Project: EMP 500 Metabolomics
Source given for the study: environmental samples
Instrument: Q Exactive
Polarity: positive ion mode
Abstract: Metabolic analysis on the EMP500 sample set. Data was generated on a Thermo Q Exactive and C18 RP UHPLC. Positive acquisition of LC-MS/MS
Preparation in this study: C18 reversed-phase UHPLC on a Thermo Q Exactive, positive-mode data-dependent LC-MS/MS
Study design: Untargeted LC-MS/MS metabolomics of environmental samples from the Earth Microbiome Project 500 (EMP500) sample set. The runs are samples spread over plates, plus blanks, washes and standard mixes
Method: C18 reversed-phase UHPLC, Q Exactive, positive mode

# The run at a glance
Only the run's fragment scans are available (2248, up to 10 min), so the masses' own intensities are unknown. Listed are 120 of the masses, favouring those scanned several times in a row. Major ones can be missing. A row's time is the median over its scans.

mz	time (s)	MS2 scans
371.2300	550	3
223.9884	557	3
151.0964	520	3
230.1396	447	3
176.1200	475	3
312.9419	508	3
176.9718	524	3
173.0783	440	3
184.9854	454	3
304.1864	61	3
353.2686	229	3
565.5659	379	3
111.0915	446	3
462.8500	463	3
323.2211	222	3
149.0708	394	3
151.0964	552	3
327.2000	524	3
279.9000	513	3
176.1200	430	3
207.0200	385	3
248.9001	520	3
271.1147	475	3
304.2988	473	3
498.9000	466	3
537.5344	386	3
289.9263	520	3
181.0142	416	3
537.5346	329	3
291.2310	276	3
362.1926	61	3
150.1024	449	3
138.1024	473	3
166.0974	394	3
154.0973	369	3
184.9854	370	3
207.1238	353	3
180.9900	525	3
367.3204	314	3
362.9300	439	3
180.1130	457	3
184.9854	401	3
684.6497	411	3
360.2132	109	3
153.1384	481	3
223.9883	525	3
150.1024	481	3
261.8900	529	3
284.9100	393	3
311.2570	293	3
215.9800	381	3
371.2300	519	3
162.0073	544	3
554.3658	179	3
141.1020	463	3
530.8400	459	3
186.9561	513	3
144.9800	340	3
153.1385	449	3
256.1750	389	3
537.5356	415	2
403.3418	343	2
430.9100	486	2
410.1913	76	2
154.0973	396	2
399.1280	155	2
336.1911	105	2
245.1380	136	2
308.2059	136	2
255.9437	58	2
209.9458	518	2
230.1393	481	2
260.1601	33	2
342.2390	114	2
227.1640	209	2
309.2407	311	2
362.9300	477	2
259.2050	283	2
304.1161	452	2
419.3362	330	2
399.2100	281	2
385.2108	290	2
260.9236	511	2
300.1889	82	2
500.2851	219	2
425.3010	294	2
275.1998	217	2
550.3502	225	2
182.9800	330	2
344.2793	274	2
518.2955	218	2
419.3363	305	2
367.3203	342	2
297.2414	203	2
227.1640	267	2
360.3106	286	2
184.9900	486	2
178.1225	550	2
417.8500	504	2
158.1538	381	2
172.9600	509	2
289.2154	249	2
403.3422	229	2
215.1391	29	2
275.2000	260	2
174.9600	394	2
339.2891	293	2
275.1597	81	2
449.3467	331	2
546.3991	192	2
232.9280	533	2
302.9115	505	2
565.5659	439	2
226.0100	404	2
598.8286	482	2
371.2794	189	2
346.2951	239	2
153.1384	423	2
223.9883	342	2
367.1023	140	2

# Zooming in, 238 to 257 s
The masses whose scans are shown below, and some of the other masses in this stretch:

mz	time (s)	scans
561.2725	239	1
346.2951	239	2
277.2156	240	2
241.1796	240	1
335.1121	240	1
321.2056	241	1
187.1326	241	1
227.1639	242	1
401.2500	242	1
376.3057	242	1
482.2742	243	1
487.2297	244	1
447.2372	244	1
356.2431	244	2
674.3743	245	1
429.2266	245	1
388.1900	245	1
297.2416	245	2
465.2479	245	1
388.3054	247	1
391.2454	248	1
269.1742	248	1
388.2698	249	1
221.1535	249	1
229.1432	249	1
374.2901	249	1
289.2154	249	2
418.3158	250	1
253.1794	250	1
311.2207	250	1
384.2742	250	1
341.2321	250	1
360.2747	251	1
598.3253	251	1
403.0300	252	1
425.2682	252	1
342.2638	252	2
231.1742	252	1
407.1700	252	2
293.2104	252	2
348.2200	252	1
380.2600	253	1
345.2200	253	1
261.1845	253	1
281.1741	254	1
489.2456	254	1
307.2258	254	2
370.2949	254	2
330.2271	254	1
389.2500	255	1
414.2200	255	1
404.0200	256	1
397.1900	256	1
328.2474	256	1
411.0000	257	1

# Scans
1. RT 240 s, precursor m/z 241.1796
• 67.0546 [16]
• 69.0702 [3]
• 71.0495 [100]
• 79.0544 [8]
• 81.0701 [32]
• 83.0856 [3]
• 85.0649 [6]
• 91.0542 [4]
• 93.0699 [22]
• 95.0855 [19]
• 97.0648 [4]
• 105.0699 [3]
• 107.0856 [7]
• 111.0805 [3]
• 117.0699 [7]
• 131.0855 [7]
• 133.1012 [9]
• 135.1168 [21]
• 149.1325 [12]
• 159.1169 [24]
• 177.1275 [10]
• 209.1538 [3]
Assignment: Ion formula C14H25O3+; adduct and structure open.
Fragment ions: 67.0546 C5H7+; 71.0495 C4H7O+; 79.0544 C6H7+; 81.0701 C6H9+; 85.0649 C5H9O+; 91.0542 C7H7+; 93.0699 C7H9+; 95.0855 C7H11+; 97.0648 C6H9O+; 107.0856 C8H11+; 117.0699 C9H9+; 131.0855 C10H11+; 135.1168 C10H15+; 149.1325 C11H17+ (C3H8O3 lost); 159.1169 C12H15+; 177.1275 C12H17O+

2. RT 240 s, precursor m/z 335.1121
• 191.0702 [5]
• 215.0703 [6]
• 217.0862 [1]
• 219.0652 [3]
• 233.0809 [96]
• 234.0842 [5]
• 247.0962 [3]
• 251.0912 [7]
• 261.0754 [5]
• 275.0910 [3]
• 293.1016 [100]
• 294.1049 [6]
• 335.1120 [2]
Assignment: Likely formula C17H18O7 ([M+H]+, ion C17H19O7+).
Structure candidates for C17H18O7 [M+H]+, most likely first: 0.11 (3,4,7-trimethoxy-2-oxo-6-prop-2-enylchromen-5-yl) acetate, C=CCc1c(OC)cc2oc(=O)c(OC)c(OC)c2c1OC(C)=O; 0.89 not listed
Fragment ions: 191.0702 C11H11O3+; 215.0703 C13H11O3+; 233.0809 C13H13O4+; 251.0912 C13H15O5+ (C4H4O2 lost); 261.0754 C14H13O5+ (C3H6O2 lost); 293.1016 C15H17O6+ (C2H2O lost); 335.1120 C17H19O7+ (precursor)

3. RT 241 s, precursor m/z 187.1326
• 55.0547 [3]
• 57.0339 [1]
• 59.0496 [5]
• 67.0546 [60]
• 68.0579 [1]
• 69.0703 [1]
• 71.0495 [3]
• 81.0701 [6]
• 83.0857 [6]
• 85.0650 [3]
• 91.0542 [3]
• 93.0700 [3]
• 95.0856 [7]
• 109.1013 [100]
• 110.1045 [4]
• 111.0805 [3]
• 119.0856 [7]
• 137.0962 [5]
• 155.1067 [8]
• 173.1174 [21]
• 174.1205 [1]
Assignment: Likely formula C10H18O3 ([M+H]+, ion C10H19O3+).
Structure candidates for C10H18O3 [M+H]+, most likely first: 0.33 Methyl 9-oxononanoate, COC(=O)CCCCCCCC=O; 0.67 not listed
Fragment ions: 59.0496 C3H7O+; 67.0546 C5H7+; 81.0701 C6H9+; 83.0857 C6H11+; 95.0856 C7H11+ (C3H8O3 lost); 109.1013 C8H13+ (C2H6O3 lost); 119.0856 C9H11+; 137.0962 C9H13O+; 155.1067 C9H15O2+ (CH4O lost); 173.1174 C9H17O3+ (CH2 lost)

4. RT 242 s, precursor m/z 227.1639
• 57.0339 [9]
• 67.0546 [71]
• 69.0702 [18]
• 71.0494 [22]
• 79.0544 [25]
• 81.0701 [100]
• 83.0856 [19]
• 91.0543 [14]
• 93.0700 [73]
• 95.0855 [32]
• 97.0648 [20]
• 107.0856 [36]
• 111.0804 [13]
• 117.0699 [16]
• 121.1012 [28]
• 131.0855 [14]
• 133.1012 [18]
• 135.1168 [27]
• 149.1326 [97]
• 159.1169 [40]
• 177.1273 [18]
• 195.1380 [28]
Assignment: Level 3: related to the [M+H-H2O]+ ion of Dodecanedioic acid, O=C(O)CCCCCCCCCCC(=O)O, with +CH2 (+14.0157 Da). That gives C13H23O3+. Probably one more CH2 (methylated form or homolog); the site is not known. The formula is firmer than the structure.
Fragment ions: 57.0339 C3H5O+; 67.0546 C5H7+; 69.0702 C5H9+; 71.0494 C4H7O+; 79.0544 C6H7+; 81.0701 C6H9+; 83.0856 C6H11+; 91.0543 C7H7+; 93.0700 C7H9+; 95.0855 C7H11+; 97.0648 C6H9O+; 107.0856 C8H11+; 111.0804 C7H11O+; 117.0699 C9H9+; 121.1012 C9H13+; 131.0855 C10H11+; 133.1012 C10H13+; 135.1168 C10H15+ (C3H8O3 lost); 149.1326 C11H17+ (C2H6O3 lost); 159.1169 C12H15+

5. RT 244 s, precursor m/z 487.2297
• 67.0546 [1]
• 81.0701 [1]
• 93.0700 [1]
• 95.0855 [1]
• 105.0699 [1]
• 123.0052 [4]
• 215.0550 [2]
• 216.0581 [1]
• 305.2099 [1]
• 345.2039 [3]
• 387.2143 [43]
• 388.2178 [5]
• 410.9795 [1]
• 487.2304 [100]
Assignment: Likely formula C25H36O8 ([M+Na]+, ion C25H36NaO8+).
Fragment ions: 123.0052 C4H4NaO3+; 215.0550 C9H11O6+; 345.2039 C19H30NaO4+; 387.2143 C21H32NaO5+; 487.2304 C25H36NaO8+ (precursor)

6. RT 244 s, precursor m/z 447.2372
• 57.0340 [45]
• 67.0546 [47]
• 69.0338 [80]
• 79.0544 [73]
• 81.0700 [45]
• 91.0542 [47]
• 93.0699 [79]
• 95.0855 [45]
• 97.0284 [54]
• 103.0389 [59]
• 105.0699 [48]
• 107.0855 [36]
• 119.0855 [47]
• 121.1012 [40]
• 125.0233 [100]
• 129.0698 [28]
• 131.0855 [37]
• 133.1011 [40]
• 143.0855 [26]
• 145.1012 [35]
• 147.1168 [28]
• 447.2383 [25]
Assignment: Ion formula C25H35O7+; adduct and structure open.
Fragment ions: 57.0340 C3H5O+; 67.0546 C5H7+; 69.0338 C4H5O+; 79.0544 C6H7+; 81.0700 C6H9+; 91.0542 C7H7+; 93.0699 C7H9+; 95.0855 C7H11+; 97.0284 C5H5O2+; 103.0389 C4H7O3+; 105.0699 C8H9+; 107.0855 C8H11+; 119.0855 C9H11+; 121.1012 C9H13+; 125.0233 C6H5O3+; 129.0698 C10H9+; 131.0855 C10H11+; 133.1011 C10H13+; 143.0855 C11H11+; 145.1012 C11H13+; 147.1168 C11H15+; 447.2383 C25H35O7+ (precursor)

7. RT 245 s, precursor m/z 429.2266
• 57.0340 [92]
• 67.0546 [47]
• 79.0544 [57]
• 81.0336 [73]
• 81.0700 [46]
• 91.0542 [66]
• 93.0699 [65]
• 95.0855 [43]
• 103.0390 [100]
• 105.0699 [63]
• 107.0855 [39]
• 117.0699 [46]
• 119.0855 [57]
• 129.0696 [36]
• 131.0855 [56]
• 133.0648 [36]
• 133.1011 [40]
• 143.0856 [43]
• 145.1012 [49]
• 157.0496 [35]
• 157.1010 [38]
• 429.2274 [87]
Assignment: Ion formula C25H33O6+; adduct and structure open.
Fragment ions: 57.0340 C3H5O+; 67.0546 C5H7+; 79.0544 C6H7+; 81.0336 C5H5O+; 81.0700 C6H9+; 91.0542 C7H7+; 93.0699 C7H9+; 95.0855 C7H11+; 103.0390 C4H7O3+; 105.0699 C8H9+; 107.0855 C8H11+; 117.0699 C9H9+; 119.0855 C9H11+; 129.0696 C10H9+; 131.0855 C10H11+; 133.0648 C9H9O+; 133.1011 C10H13+; 143.0856 C11H11+; 145.1012 C11H13+; 157.0496 C7H9O4+; 157.1010 C12H13+; 429.2274 C25H33O6+ (precursor)

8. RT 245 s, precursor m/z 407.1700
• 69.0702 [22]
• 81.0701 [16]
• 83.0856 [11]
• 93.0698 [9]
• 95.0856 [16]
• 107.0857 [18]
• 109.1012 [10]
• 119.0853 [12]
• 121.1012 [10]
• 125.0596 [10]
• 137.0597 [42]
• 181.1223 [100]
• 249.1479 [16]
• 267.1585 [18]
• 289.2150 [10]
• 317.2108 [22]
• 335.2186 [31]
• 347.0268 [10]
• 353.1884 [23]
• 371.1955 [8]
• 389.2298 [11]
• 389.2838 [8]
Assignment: By mass alone: 121.1012 C9H13+, 119.0853 C9H11+, 109.1012 C8H13+, 107.0857 C8H11+, 95.0856 C7H11+, 93.0698 C7H9+, 83.0856 C6H11+, 81.0701 C6H9+, 69.0702 C5H9+. No confident formula. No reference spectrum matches.

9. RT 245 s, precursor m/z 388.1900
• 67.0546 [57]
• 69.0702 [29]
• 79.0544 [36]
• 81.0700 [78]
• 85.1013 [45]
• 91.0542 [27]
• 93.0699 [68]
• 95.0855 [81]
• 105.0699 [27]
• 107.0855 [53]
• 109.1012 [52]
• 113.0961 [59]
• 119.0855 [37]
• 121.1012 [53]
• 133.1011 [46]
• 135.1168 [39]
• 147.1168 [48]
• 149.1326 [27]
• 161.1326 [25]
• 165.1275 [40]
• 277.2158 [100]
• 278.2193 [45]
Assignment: By mass alone: 165.1275 C11H17O+, 161.1326 C12H17+, 149.1326 C11H17+, 147.1168 C11H15+, 135.1168 C10H15+, 133.1011 C10H13+, 121.1012 C9H13+, 119.0855 C9H11+, 113.0961 C7H13O+, 109.1012 C8H13+, 107.0855 C8H11+, 105.0699 C8H9+, 95.0855 C7H11+, 93.0699 C7H9+, 91.0542 C7H7+, 85.1013 C6H13+, 81.0700 C6H9+, 79.0544 C6H7+, 69.0702 C5H9+, 67.0546 C5H7+. Possible markers: 91.0542 (benzyl or tropylium). Formula candidates: C17H30N3O5S+, score 0.15. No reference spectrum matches.

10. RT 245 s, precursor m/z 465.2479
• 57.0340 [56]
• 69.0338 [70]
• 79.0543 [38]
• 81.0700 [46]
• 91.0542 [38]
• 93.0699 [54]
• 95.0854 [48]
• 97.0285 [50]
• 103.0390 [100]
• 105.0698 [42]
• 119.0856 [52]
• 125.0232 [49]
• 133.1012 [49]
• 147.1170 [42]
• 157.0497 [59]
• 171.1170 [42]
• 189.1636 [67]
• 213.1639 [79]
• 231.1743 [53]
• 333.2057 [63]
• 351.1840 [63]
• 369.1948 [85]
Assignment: Appears at about the same time as scan 5, and together they fit one molecule, C25H36O8, as [M+Na]+ there and [M+H]+ here. So this ion is probably C25H37O8+.
Fragment ions: 57.0340 C3H5O+; 69.0338 C4H5O+; 79.0543 C6H7+; 81.0700 C6H9+; 91.0542 C7H7+; 93.0699 C7H9+; 95.0854 C7H11+; 97.0285 C5H5O2+; 103.0390 C4H7O3+; 105.0698 C8H9+; 119.0856 C9H11+; 125.0232 C6H5O3+; 133.1012 C10H13+; 147.1170 C11H15+; 157.0497 C7H9O4+; 171.1170 C13H15+; 189.1636 C14H21+; 213.1639 C16H21+; 231.1743 C16H23O+; 333.2057 C20H29O4+

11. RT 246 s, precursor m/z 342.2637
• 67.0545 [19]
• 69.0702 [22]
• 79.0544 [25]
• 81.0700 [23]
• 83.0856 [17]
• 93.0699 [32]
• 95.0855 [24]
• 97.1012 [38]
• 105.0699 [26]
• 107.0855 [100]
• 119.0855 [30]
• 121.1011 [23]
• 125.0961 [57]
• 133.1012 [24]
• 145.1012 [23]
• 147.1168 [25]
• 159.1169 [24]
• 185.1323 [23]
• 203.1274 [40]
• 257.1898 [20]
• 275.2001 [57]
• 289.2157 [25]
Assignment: Ion formula C19H36NO4+; adduct and structure open.
Fragment ions: 67.0545 C5H7+; 69.0702 C5H9+; 79.0544 C6H7+; 81.0700 C6H9+; 83.0856 C6H11+; 93.0699 C7H9+; 95.0855 C7H11+; 97.1012 C7H13+; 105.0699 C8H9+; 107.0855 C8H11+; 119.0855 C9H11+; 121.1011 C9H13+; 125.0961 C8H13O+; 133.1012 C10H13+; 145.1012 C11H13+; 147.1168 C11H15+; 159.1169 C12H15+; 185.1323 C14H17+; 203.1274 C10H19O4+; 257.1898 C18H25O+; 275.2001 C18H27O2+; 289.2157 C19H29O2+ (2 H2O + NH3 lost)

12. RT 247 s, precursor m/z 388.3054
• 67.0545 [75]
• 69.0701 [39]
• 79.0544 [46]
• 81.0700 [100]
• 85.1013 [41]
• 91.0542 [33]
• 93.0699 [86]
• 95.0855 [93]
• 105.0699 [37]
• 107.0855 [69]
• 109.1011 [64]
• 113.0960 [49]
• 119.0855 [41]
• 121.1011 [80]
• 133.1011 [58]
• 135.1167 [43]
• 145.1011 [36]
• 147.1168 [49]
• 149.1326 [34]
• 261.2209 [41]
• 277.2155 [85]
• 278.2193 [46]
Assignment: Ion formula C21H42NO5+; adduct and structure open.
Fragment ions: 67.0545 C5H7+; 69.0701 C5H9+; 79.0544 C6H7+; 81.0700 C6H9+; 85.1013 C6H13+; 91.0542 C7H7+; 93.0699 C7H9+; 95.0855 C7H11+; 105.0699 C8H9+; 107.0855 C8H11+; 109.1011 C8H13+; 113.0960 C7H13O+; 119.0855 C9H11+; 121.1011 C9H13+; 133.1011 C10H13+; 135.1167 C10H15+; 145.1011 C11H13+; 147.1168 C11H15+; 149.1326 C11H17+; 261.2209 C18H29O+; 277.2155 C18H29O2+

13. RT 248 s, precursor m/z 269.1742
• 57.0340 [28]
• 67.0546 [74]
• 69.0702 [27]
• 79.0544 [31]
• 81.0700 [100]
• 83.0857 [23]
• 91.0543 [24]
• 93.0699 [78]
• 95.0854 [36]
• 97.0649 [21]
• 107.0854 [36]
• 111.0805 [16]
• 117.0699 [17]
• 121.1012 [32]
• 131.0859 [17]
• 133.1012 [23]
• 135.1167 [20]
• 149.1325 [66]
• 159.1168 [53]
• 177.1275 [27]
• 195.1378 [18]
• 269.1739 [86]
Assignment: Ion formula C15H25O4+; adduct and structure open.
Fragment ions: 57.0340 C3H5O+; 67.0546 C5H7+; 69.0702 C5H9+; 79.0544 C6H7+; 81.0700 C6H9+; 83.0857 C6H11+; 91.0543 C7H7+; 93.0699 C7H9+; 95.0854 C7H11+; 97.0649 C6H9O+; 107.0854 C8H11+; 111.0805 C7H11O+; 117.0699 C9H9+; 121.1012 C9H13+; 131.0859 C10H11+; 133.1012 C10H13+; 135.1167 C10H15+; 149.1325 C11H17+; 159.1168 C12H15+; 177.1275 C12H17O+ (C3H8O3 lost); 195.1378 C12H19O2+ (C3H6O2 lost); 269.1739 C15H25O4+ (precursor)

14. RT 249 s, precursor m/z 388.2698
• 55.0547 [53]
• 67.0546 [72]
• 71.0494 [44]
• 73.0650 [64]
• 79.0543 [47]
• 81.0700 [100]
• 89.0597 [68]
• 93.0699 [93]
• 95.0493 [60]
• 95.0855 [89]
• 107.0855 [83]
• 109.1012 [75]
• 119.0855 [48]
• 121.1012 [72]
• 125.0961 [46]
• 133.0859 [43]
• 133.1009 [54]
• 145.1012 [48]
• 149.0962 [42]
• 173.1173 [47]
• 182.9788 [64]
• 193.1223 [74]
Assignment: Likely formula C20H34O6 ([M+NH4]+, ion C20H38NO6+).
Fragment ions: 55.0547 C4H7+; 67.0546 C5H7+; 71.0494 C4H7O+; 73.0650 C4H9O+; 79.0543 C6H7+; 81.0700 C6H9+; 89.0597 C4H9O2+; 93.0699 C7H9+; 95.0493 C6H7O+; 95.0855 C7H11+; 107.0855 C8H11+; 109.1012 C8H13+; 119.0855 C9H11+; 121.1012 C9H13+; 125.0961 C8H13O+; 133.0859 C6H13O3+; 133.1009 C10H13+; 145.1012 C11H13+; 149.0962 C10H13O+; 173.1173 C9H17O3+; 193.1223 C12H17O2+

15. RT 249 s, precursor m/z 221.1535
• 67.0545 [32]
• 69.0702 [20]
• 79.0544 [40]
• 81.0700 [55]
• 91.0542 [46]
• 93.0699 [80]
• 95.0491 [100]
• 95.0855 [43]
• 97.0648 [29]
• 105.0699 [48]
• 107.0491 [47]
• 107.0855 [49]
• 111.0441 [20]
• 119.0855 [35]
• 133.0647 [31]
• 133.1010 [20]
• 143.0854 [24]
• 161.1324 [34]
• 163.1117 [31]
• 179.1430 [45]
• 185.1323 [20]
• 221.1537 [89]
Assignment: Ion formula C14H21O2+; adduct and structure open.
Fragment ions: 67.0545 C5H7+; 69.0702 C5H9+; 79.0544 C6H7+; 81.0700 C6H9+; 91.0542 C7H7+; 93.0699 C7H9+; 95.0491 C6H7O+; 95.0855 C7H11+; 97.0648 C6H9O+; 105.0699 C8H9+; 107.0491 C7H7O+; 107.0855 C8H11+; 111.0441 C6H7O2+; 119.0855 C9H11+; 133.0647 C9H9O+ (C5H12O lost); 133.1010 C10H13+ (C4H8O2 lost); 143.0854 C11H11+; 161.1324 C12H17+ (C2H4O2 lost); 163.1117 C11H15O+ (C3H6O lost); 179.1430 C12H19O+ (C2H2O lost); 185.1323 C14H17+ (2 H2O lost); 221.1537 C14H21O2+ (precursor)

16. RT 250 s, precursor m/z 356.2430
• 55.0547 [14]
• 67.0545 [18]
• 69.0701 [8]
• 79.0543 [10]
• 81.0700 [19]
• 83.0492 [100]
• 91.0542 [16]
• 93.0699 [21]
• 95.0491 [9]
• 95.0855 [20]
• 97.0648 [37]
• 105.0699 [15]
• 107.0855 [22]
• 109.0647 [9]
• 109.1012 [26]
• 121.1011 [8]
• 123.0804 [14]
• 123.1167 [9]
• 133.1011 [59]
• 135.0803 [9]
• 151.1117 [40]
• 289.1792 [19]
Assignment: Likely formula C19H30O5 ([M+NH4]+, ion C19H34NO5+).
Fragment ions: 55.0547 C4H7+; 67.0545 C5H7+; 69.0701 C5H9+; 79.0543 C6H7+; 81.0700 C6H9+; 83.0492 C5H7O+; 91.0542 C7H7+; 93.0699 C7H9+; 95.0491 C6H7O+; 95.0855 C7H11+; 97.0648 C6H9O+; 105.0699 C8H9+; 107.0855 C8H11+; 109.0647 C7H9O+; 109.1012 C8H13+; 121.1011 C9H13+; 123.0804 C8H11O+; 123.1167 C9H15+; 133.1011 C10H13+; 135.0803 C9H11O+; 151.1117 C10H15O+; 289.1792 C18H25O3+

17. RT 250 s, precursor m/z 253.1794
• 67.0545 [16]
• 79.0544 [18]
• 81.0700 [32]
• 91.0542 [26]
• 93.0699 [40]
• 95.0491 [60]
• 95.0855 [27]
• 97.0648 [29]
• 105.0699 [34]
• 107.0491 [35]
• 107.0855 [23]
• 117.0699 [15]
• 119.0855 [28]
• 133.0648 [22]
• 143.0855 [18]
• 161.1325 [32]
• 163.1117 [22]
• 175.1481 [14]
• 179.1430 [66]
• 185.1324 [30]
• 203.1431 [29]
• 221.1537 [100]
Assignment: Likely formula C15H24O3 ([M+H]+, ion C15H25O3+).
Fragment ions: 67.0545 C5H7+; 79.0544 C6H7+; 81.0700 C6H9+; 91.0542 C7H7+; 93.0699 C7H9+; 95.0491 C6H7O+; 95.0855 C7H11+; 97.0648 C6H9O+; 105.0699 C8H9+; 107.0491 C7H7O+; 107.0855 C8H11+; 117.0699 C9H9+; 119.0855 C9H11+; 133.0648 C9H9O+; 161.1325 C12H17+ (C3H8O3 lost); 163.1117 C11H15O+ (C4H10O2 lost); 175.1481 C13H19+ (C2H6O3 lost); 179.1430 C12H19O+ (C3H6O2 lost); 185.1324 C14H17+; 203.1431 C14H19O+; 221.1537 C14H21O2+ (CH4O lost)

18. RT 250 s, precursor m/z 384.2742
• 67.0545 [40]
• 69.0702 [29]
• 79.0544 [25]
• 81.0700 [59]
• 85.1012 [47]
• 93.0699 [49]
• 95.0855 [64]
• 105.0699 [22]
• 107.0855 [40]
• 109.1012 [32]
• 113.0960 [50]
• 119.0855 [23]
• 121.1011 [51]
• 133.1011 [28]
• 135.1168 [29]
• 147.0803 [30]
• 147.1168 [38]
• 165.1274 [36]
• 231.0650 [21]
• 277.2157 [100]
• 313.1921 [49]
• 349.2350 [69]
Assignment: Ion formula probably C21H38NO5+.
Fragment ions: 67.0545 C5H7+; 69.0702 C5H9+; 79.0544 C6H7+; 81.0700 C6H9+; 85.1012 C6H13+; 93.0699 C7H9+; 95.0855 C7H11+; 105.0699 C8H9+; 107.0855 C8H11+; 109.1012 C8H13+; 113.0960 C7H13O+; 119.0855 C9H11+; 121.1011 C9H13+; 133.1011 C10H13+; 135.1168 C10H15+; 147.0803 C10H11O+; 147.1168 C11H15+; 165.1274 C11H17O+; 277.2157 C18H29O2+

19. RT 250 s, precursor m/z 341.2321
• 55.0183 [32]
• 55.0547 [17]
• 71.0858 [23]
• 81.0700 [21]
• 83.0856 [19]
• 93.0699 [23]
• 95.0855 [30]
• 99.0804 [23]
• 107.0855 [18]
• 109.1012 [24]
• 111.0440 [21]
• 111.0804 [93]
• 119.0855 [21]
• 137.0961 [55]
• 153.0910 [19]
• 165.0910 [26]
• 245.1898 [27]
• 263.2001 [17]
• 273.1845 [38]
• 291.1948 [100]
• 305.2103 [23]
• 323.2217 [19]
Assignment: Ion formula C19H33O5+; adduct and structure open.
Fragment ions: 55.0183 C3H3O+; 55.0547 C4H7+; 71.0858 C5H11+; 81.0700 C6H9+; 83.0856 C6H11+; 93.0699 C7H9+; 95.0855 C7H11+; 99.0804 C6H11O+; 107.0855 C8H11+; 109.1012 C8H13+; 111.0440 C6H7O2+; 111.0804 C7H11O+; 119.0855 C9H11+; 137.0961 C9H13O+; 153.0910 C9H13O2+; 165.0910 C10H13O2+; 245.1898 C17H25O+; 263.2001 C17H27O2+ (C2H6O3 lost); 273.1845 C18H25O2+; 291.1948 C18H27O3+; 305.2103 C19H29O3+ (2 H2O lost); 323.2217 C19H31O4+ (H2O lost)

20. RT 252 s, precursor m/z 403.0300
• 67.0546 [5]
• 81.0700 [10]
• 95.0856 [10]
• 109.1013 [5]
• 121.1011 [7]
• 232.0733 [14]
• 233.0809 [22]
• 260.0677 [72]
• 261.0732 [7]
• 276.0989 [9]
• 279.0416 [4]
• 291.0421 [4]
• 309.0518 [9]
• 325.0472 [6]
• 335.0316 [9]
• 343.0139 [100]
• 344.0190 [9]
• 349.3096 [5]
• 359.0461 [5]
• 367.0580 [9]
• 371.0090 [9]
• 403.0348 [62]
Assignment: By mass alone: 121.1011 C9H13+, 109.1013 C8H13+, 95.0856 C7H11+, 81.0700 C6H9+, 67.0546 C5H7+. No confident formula. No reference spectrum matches.

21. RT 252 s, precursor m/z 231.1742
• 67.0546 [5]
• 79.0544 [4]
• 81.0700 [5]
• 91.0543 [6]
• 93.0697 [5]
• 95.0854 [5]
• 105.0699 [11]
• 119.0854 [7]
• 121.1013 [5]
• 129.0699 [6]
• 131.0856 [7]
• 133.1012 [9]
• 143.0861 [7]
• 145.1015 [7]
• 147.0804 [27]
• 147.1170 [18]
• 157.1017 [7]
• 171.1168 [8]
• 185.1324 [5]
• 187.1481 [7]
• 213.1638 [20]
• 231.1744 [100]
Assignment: Ion formula C16H23O+; adduct and structure open.
Fragment ions: 67.0546 C5H7+; 79.0544 C6H7+; 81.0700 C6H9+; 91.0543 C7H7+; 93.0697 C7H9+; 95.0854 C7H11+; 105.0699 C8H9+; 119.0854 C9H11+; 121.1013 C9H13+; 129.0699 C10H9+; 131.0856 C10H11+; 133.1012 C10H13+ (C6H10O lost); 143.0861 C11H11+ (C5H12O lost); 145.1015 C11H13+ (C5H10O lost); 147.0804 C10H11O+ (C6H12 lost); 147.1170 C11H15+ (C5H8O lost); 157.1017 C12H13+ (C4H10O lost); 171.1168 C13H15+ (C3H8O lost); 185.1324 C14H17+ (C2H6O lost); 187.1481 C14H19+ (C2H4O lost); 213.1638 C16H21+ (H2O lost); 231.1744 C16H23O+ (precursor)

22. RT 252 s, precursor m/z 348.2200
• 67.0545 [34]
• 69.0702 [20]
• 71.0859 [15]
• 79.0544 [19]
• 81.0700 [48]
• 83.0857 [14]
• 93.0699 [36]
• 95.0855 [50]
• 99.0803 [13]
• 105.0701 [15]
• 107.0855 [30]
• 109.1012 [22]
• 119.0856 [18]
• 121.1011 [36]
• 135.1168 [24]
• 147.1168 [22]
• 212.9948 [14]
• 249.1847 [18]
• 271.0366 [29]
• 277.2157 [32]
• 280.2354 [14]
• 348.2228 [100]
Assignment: By mass alone: 147.1168 C11H15+, 135.1168 C10H15+, 121.1011 C9H13+, 119.0856 C9H11+, 109.1012 C8H13+, 107.0855 C8H11+, 105.0701 C8H9+, 95.0855 C7H11+, 93.0699 C7H9+, 83.0857 C6H11+, 81.0700 C6H9+, 79.0544 C6H7+, 71.0859 C5H11+, 69.0702 C5H9+, 67.0545 C5H7+. Formula candidates: C17H34NO4S+, score 0.33. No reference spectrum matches.

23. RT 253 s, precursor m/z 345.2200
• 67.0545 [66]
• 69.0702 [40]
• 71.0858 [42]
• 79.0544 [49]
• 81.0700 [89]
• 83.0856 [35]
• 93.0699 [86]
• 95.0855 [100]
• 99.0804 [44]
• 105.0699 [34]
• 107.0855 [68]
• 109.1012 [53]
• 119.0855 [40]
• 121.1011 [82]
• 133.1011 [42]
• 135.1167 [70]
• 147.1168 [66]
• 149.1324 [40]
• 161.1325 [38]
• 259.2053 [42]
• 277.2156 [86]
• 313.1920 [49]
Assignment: By mass alone: 161.1325 C12H17+, 149.1324 C11H17+, 147.1168 C11H15+, 135.1167 C10H15+, 133.1011 C10H13+, 121.1011 C9H13+, 119.0855 C9H11+, 109.1012 C8H13+, 107.0855 C8H11+, 105.0699 C8H9+, 95.0855 C7H11+, 93.0699 C7H9+, 83.0856 C6H11+, 81.0700 C6H9+, 79.0544 C6H7+, 71.0858 C5H11+, 69.0702 C5H9+, 67.0545 C5H7+. No confident formula. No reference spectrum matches.

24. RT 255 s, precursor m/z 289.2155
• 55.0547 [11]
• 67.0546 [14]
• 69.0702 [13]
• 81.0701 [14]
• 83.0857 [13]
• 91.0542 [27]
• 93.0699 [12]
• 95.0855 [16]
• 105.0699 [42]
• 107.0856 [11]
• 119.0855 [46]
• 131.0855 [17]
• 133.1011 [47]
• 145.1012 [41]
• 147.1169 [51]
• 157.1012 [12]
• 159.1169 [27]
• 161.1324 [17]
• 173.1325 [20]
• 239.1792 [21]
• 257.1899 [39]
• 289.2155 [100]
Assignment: Ion formula C19H29O2+; adduct and structure open.
Fragment ions: 55.0547 C4H7+; 67.0546 C5H7+; 69.0702 C5H9+; 81.0701 C6H9+; 83.0857 C6H11+; 91.0542 C7H7+; 93.0699 C7H9+; 95.0855 C7H11+; 105.0699 C8H9+; 107.0856 C8H11+; 119.0855 C9H11+; 131.0855 C10H11+; 133.1011 C10H13+; 145.1012 C11H13+; 147.1169 C11H15+; 157.1012 C12H13+; 159.1169 C12H15+; 161.1324 C12H17+; 173.1325 C13H17+; 239.1792 C18H23+; 257.1899 C18H25O+ (CH4O lost); 289.2155 C19H29O2+ (precursor)

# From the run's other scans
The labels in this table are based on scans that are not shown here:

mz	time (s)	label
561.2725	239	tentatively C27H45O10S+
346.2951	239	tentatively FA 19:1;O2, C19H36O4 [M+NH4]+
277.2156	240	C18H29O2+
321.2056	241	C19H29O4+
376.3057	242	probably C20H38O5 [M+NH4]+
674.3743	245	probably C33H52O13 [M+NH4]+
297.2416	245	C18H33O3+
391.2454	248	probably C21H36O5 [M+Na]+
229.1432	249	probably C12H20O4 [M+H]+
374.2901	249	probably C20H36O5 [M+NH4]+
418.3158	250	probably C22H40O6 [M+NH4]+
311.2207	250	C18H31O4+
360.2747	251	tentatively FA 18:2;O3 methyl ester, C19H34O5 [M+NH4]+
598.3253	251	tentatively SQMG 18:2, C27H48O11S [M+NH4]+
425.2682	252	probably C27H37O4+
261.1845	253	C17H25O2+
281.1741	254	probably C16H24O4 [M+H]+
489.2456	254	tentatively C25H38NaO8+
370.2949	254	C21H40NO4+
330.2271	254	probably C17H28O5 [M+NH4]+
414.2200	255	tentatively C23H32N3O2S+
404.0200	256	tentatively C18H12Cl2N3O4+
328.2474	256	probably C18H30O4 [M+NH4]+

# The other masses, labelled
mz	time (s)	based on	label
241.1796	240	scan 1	C14H25O3+
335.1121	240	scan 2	probably C17H18O7 [M+H]+
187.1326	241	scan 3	probably C10H18O3 [M+H]+
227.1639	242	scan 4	C13H23O3+
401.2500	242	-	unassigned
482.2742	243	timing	probably [M+NH4]+ of the molecule that gives 487.2297 (C25H36O8)
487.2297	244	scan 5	probably C25H36O8 [M+Na]+
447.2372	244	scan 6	C25H35O7+
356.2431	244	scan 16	probably C19H30O5 [M+NH4]+
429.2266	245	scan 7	C25H33O6+
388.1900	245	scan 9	unassigned
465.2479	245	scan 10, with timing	probably [M+H]+ of the molecule that gives 487.2297 (C25H36O8)
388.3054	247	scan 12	C21H42NO5+
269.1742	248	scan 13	C15H25O4+
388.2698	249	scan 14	probably C20H34O6 [M+NH4]+
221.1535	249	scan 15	C14H21O2+
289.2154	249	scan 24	C19H29O2+
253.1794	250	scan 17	probably C15H24O3 [M+H]+
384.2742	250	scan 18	tentatively C21H38NO5+
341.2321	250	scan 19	C19H33O5+
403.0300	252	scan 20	unassigned
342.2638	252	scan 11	C19H36NO4+
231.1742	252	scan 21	C16H23O+
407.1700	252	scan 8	unassigned
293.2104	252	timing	probably [M+H-H2O]+ of the molecule that gives 328.2474 (C18H30O4)
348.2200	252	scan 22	unassigned
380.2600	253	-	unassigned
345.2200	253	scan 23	unassigned
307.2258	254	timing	probably [M+H-2H2O]+ of the molecule that gives 360.2747 (tentatively FA 18:2;O3 methyl ester)
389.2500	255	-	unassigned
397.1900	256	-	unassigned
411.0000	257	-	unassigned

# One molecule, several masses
- At 244 s, 3 masses probably come from one molecule, C25H36O8: 487.2297 [M+Na]+, 465.2479 [M+H]+ and 482.2742 [M+NH4]+.
- At 251 s, 2 masses probably come from one molecule, tentatively FA 18:2;O3 methyl ester (C19H34O5): 360.2747 [M+NH4]+ and 307.2258 [M+H-2H2O]+.
- At 256 s, 2 masses probably come from one molecule, C18H30O4: 328.2474 [M+NH4]+ and 293.2104 [M+H-H2O]+.